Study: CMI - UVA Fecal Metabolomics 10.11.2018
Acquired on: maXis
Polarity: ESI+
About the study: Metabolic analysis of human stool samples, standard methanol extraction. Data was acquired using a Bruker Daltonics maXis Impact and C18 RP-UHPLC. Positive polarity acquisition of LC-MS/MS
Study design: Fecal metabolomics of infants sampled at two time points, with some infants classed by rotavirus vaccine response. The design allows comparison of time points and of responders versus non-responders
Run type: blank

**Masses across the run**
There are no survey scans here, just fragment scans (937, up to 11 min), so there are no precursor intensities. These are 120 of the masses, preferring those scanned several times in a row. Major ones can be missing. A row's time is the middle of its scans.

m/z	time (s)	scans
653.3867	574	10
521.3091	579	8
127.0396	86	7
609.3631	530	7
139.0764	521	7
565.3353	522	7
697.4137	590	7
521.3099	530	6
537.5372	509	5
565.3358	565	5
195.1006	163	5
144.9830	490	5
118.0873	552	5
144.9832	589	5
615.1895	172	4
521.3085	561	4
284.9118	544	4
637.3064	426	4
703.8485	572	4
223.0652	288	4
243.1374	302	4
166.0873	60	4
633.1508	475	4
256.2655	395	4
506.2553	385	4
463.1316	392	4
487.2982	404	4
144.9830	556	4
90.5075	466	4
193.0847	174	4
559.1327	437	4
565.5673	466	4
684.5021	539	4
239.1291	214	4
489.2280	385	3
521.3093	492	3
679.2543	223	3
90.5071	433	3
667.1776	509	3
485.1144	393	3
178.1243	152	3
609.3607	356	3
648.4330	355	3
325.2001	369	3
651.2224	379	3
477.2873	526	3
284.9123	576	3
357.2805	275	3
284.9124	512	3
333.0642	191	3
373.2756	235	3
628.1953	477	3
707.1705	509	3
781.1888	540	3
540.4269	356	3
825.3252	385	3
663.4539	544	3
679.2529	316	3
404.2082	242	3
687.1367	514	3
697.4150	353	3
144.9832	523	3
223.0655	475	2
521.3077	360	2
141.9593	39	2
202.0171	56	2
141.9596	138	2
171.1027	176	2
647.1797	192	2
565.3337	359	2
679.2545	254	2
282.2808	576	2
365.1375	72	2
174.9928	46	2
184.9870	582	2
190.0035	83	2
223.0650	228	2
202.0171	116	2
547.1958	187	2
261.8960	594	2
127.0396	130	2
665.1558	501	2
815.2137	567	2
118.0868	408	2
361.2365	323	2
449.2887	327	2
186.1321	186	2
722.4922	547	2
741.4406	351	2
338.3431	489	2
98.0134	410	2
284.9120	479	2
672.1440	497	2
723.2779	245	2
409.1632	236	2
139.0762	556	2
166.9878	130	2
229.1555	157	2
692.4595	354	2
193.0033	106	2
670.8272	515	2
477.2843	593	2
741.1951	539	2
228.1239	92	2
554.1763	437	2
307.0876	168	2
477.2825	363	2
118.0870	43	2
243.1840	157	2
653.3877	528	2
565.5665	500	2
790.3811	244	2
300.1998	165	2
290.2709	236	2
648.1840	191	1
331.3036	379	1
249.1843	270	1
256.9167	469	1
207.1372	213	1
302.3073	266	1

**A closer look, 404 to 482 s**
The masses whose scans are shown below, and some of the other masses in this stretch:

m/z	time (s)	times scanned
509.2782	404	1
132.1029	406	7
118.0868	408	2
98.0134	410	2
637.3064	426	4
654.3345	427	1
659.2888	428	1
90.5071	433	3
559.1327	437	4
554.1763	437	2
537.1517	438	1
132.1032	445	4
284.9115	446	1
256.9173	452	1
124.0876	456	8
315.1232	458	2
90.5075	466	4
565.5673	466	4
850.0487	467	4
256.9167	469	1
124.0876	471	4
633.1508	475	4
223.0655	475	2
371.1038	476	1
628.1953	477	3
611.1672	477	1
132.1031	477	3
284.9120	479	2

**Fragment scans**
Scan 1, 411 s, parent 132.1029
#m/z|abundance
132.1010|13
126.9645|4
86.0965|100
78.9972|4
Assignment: C6H14NO2+; most likely C6H13NO2 as [M+H]+. No structure assigned. Confidence 0.98. Likely class: Carboxylic acids and derivatives.
Possible structures for C6H13NO2 [M+H]+ (probability):
  Isoleucine, CCC(C)C(N)C(=O)O 0.13
  Leucine, CC(C)CC(N)C(=O)O 0.05
  none of these 0.82
Peaks:
  132.1010 = C6H14NO2+ precursor
  86.0965 = C5H12N+ loss of CH2O2

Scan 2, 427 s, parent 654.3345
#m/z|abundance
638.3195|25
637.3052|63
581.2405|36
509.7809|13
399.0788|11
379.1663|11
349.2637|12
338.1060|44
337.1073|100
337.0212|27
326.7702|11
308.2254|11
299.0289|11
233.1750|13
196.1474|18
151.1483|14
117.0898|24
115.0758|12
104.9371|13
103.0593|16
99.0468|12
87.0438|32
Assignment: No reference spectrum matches. Formula candidates: C42H44N3O4+ 0.25. Neutral losses: NH3 to 637.3052. Small ions: 151.1483 C11H19+, 87.0438 C4H7O2+.

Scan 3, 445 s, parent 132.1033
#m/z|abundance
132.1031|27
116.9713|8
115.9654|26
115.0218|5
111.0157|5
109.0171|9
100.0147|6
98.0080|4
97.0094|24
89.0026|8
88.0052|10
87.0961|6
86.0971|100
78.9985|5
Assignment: C6H14NO2+; most likely C6H13NO2 as [M+H]+. No structure assigned. Confidence 0.92. Likely class: Carboxylic acids and derivatives. This scan alone may not settle the call.
Possible structures for C6H13NO2 [M+H]+ (probability):
  Leucine, CC(C)CC(N)C(=O)O 0.47
  Isoleucine, CCC(C)C(N)C(=O)O 0.06
  none of these 0.47
Peaks:
  132.1031 = C6H14NO2+ precursor
  86.0971 = C5H12N+ loss of CH2O2

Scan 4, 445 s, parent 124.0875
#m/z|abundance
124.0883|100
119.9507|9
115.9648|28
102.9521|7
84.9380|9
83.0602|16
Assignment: The ion is C6H10N3+. This scan alone may not settle the call.

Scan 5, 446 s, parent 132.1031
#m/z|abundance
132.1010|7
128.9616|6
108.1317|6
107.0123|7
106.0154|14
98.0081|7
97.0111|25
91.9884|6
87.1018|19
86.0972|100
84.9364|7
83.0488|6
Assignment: C6H14NO2+; most likely C6H13NO2 as [M+H]+. No structure assigned. This scan alone may not settle the call. Confidence 0.92.
Possible structures for C6H13NO2 [M+H]+ (probability):
  Leucine, CC(C)CC(N)C(=O)O 0.47
  Isoleucine, CCC(C)C(N)C(=O)O 0.06
  none of these 0.47
Peaks:
  132.1010 = C6H14NO2+ precursor
  86.0972 = C5H12N+ loss of CH2O2
  83.0488 = C5H7O+

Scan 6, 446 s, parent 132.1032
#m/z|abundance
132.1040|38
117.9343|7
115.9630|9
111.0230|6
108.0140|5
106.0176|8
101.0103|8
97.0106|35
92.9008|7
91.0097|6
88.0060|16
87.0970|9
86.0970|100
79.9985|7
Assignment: C6H14NO2+; most likely C6H13NO2 as [M+H]+. No structure assigned. This scan alone may not settle the call. Confidence 0.77.
Peaks:
  86.0970 = C5H12N+ loss of CH2O2

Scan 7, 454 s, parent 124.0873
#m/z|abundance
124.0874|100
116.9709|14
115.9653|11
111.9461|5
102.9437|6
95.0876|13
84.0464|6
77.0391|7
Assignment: Ion formula probably C6H10N3+.

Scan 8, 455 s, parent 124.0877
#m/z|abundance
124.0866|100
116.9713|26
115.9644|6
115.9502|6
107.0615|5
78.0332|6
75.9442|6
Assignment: Ion formula probably C6H10N3+. This scan alone may not settle the call.

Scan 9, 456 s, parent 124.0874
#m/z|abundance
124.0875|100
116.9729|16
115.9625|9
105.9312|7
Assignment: Ion formula probably C6H10N3+.

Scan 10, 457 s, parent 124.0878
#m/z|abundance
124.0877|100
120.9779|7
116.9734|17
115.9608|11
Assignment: Ion formula probably C6H10N3+. This scan alone may not settle the call.

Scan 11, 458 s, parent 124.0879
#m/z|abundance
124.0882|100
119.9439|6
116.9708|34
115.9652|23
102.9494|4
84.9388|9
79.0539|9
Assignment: Ion formula probably C6H10N3+.

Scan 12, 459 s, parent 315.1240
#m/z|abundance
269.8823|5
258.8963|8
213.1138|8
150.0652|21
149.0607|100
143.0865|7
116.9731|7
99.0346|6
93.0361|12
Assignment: Ion formula probably C18H19O5+. Confidence 0.64.
Possible structures for C18H18O5 [M+H]+ (probability):
  Diethylene glycol dibenzoate, O=C(OCCOCCOC(=O)c1ccccc1)c1ccccc1 0.16
  none of these 0.84
Peaks:
  149.0607 = C9H9O2+ loss of C9H10O3
  143.0865 = C11H11+ loss of C7H8O5

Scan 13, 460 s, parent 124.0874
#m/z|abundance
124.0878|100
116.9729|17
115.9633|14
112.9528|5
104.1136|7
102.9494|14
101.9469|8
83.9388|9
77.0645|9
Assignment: Ion formula probably C6H10N3+. This scan alone may not settle the call.

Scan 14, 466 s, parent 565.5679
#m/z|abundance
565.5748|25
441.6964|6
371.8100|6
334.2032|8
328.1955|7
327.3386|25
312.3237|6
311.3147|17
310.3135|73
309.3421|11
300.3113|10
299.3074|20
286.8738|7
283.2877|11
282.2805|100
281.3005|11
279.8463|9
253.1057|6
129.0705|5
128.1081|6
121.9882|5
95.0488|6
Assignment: [M+H]+ of C36H72N2O2; probably N-[2-(hexadecanoylamino)ethyl]octadecanamide, CCCCCCCCCCCCCCCCCC(=O)NCCNC(=O)CCCCCCCCCCCCCCC or a near isomer. Confidence 0.73. Likely class: Fatty Acyls. This scan alone may not settle the call.
Peaks:
  327.3386 = C20H43N2O+
  299.3074 = C18H39N2O+
  282.2805 = C18H36NO+
  129.0705 = C10H9+
  128.1081 = C7H14NO+
  95.0488 = C6H7O+

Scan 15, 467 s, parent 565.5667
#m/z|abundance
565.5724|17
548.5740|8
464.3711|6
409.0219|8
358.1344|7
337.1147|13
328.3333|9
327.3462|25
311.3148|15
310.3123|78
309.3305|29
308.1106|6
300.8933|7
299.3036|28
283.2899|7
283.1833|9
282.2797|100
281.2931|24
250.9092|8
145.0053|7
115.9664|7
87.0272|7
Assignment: Ion formula probably C36H73N2O2+. Confidence 0.52.
Possible structures for C36H72N2O2 [M+H]+ (probability):
  N-[2-(hexadecanoylamino)ethyl]octadecanamide, CCCCCCCCCCCCCCCCCC(=O)NCCNC(=O)CCCCCCCCCCCCCCC 0.29
  N-[4-(hexadecanoylamino)butyl]hexadecanamide, CCCCCCCCCCCCCCCC(=O)NCCCCNC(=O)CCCCCCCCCCCCCCC 0.03
  none of these 0.68
Peaks:
  565.5724 = C36H73N2O2+ precursor
  310.3123 = C20H40NO+
  282.2797 = C18H36NO+

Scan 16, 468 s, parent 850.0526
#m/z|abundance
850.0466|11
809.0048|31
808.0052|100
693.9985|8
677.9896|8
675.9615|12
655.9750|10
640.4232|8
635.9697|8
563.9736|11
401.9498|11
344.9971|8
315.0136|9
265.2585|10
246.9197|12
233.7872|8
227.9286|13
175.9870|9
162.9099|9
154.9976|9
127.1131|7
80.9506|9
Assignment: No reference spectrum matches. Formula: undetermined. Neutral losses: C3H6 to 808.0052. Small ions: 127.1131 C8H15O+.

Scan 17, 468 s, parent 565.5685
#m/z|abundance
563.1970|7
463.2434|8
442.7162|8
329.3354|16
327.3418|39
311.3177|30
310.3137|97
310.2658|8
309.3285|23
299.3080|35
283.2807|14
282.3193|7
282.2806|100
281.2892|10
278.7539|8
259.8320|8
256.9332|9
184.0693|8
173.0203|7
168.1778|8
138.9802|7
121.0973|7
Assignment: The ion is C36H73N2O2+. This scan alone may not settle the call.

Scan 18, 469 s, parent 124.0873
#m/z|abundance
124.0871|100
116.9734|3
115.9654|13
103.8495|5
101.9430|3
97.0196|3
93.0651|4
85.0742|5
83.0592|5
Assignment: The ion is C6H10N3+. This scan alone may not settle the call.

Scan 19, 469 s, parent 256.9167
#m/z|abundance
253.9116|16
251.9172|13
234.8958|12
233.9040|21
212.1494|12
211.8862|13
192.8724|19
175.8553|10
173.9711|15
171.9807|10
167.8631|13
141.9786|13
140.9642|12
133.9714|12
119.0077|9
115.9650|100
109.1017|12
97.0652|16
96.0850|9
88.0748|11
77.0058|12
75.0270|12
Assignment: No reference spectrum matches. Formula: undetermined.

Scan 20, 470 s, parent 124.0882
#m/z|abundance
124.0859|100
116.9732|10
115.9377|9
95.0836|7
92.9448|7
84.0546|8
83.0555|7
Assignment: Ion formula probably C6H10N3+. This scan alone may not settle the call.

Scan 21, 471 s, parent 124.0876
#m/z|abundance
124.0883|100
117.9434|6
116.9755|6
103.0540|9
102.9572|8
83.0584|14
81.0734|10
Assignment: The ion is C6H10N3+. This scan alone may not settle the call.

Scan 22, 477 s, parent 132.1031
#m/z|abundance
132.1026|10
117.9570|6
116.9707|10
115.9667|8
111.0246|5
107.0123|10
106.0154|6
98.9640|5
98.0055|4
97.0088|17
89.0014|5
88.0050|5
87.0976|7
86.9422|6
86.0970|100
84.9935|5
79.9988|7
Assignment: C6H14NO2+; most likely C6H13NO2 as [M+H]+. No structure assigned. Confidence 0.92. Likely class: Carboxylic acids and derivatives. This scan alone may not settle the call.
Possible structures for C6H13NO2 [M+H]+ (probability):
  Leucine, CC(C)CC(N)C(=O)O 0.12
  Isoleucine, CCC(C)C(N)C(=O)O 0.06
  Norleucine, CCCCC(N)C(=O)O 0.04
  none of these 0.78
Peaks:
  132.1026 = C6H14NO2+ precursor
  86.0970 = C5H12N+ loss of CH2O2

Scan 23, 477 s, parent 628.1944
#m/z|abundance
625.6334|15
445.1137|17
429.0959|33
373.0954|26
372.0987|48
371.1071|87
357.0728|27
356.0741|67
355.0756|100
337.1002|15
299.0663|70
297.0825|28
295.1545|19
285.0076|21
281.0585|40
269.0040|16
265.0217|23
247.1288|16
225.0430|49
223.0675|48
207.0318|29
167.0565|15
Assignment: Reads as siloxane background ion. This scan alone may not settle the call. Confidence 0.93.

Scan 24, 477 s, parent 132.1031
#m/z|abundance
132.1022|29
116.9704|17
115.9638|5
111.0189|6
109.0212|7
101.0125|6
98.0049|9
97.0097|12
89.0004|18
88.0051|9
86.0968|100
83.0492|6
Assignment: C6H14NO2+; most likely C6H13NO2 as [M+H]+. No structure assigned. Confidence 0.97. Likely class: Carboxylic acids and derivatives.
Possible structures for C6H13NO2 [M+H]+ (probability):
  Leucine, CC(C)CC(N)C(=O)O 0.13
  Isoleucine, CCC(C)C(N)C(=O)O 0.06
  Norleucine, CCCCC(N)C(=O)O 0.04
  none of these 0.77
Peaks:
  132.1022 = C6H14NO2+ precursor
  86.0968 = C5H12N+ loss of CH2O2
  83.0492 = C5H7O+

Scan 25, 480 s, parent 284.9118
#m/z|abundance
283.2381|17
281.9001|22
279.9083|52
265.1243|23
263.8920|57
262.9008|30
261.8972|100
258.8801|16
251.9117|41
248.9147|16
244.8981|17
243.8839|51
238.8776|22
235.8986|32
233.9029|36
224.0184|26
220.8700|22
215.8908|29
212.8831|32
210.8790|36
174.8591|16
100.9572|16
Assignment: Reads as inorganic or metal-containing ion. This scan alone may not settle the call. Confidence 0.64.

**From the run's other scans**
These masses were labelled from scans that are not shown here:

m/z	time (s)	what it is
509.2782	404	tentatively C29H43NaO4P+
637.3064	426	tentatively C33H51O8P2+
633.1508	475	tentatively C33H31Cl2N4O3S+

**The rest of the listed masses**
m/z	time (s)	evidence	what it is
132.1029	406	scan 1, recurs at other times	probably C6H13NO2 [M+H]+ (perhaps background, or a peak's tail)
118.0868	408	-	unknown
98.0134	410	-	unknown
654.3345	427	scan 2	unknown
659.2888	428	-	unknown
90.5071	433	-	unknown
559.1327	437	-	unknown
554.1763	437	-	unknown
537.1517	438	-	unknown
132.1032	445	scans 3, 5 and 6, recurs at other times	probably C6H13NO2 [M+H]+ (perhaps background, or a peak's tail)
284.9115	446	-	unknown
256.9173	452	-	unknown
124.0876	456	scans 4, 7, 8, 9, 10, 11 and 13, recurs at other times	probably C6H10N3+ (perhaps background, or a peak's tail)
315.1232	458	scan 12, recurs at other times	tentatively C18H19O5+ (perhaps background, or a peak's tail)
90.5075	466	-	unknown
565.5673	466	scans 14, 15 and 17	likely N-[2-(hexadecanoylamino)ethyl]octadecanamide or an isomer, C36H72N2O2 [M+H]+, usually a lab contaminant
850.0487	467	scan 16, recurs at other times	unknown (perhaps background, or a peak's tail)
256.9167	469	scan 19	unknown
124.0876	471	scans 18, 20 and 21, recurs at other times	probably C6H10N3+ (perhaps background, or a peak's tail)
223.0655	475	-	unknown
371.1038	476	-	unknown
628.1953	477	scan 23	probably a siloxane background ion
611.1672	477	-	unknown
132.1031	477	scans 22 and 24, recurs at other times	probably C6H13NO2 [M+H]+ (perhaps background, or a peak's tail)
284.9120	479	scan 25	probably an inorganic or metal-containing ion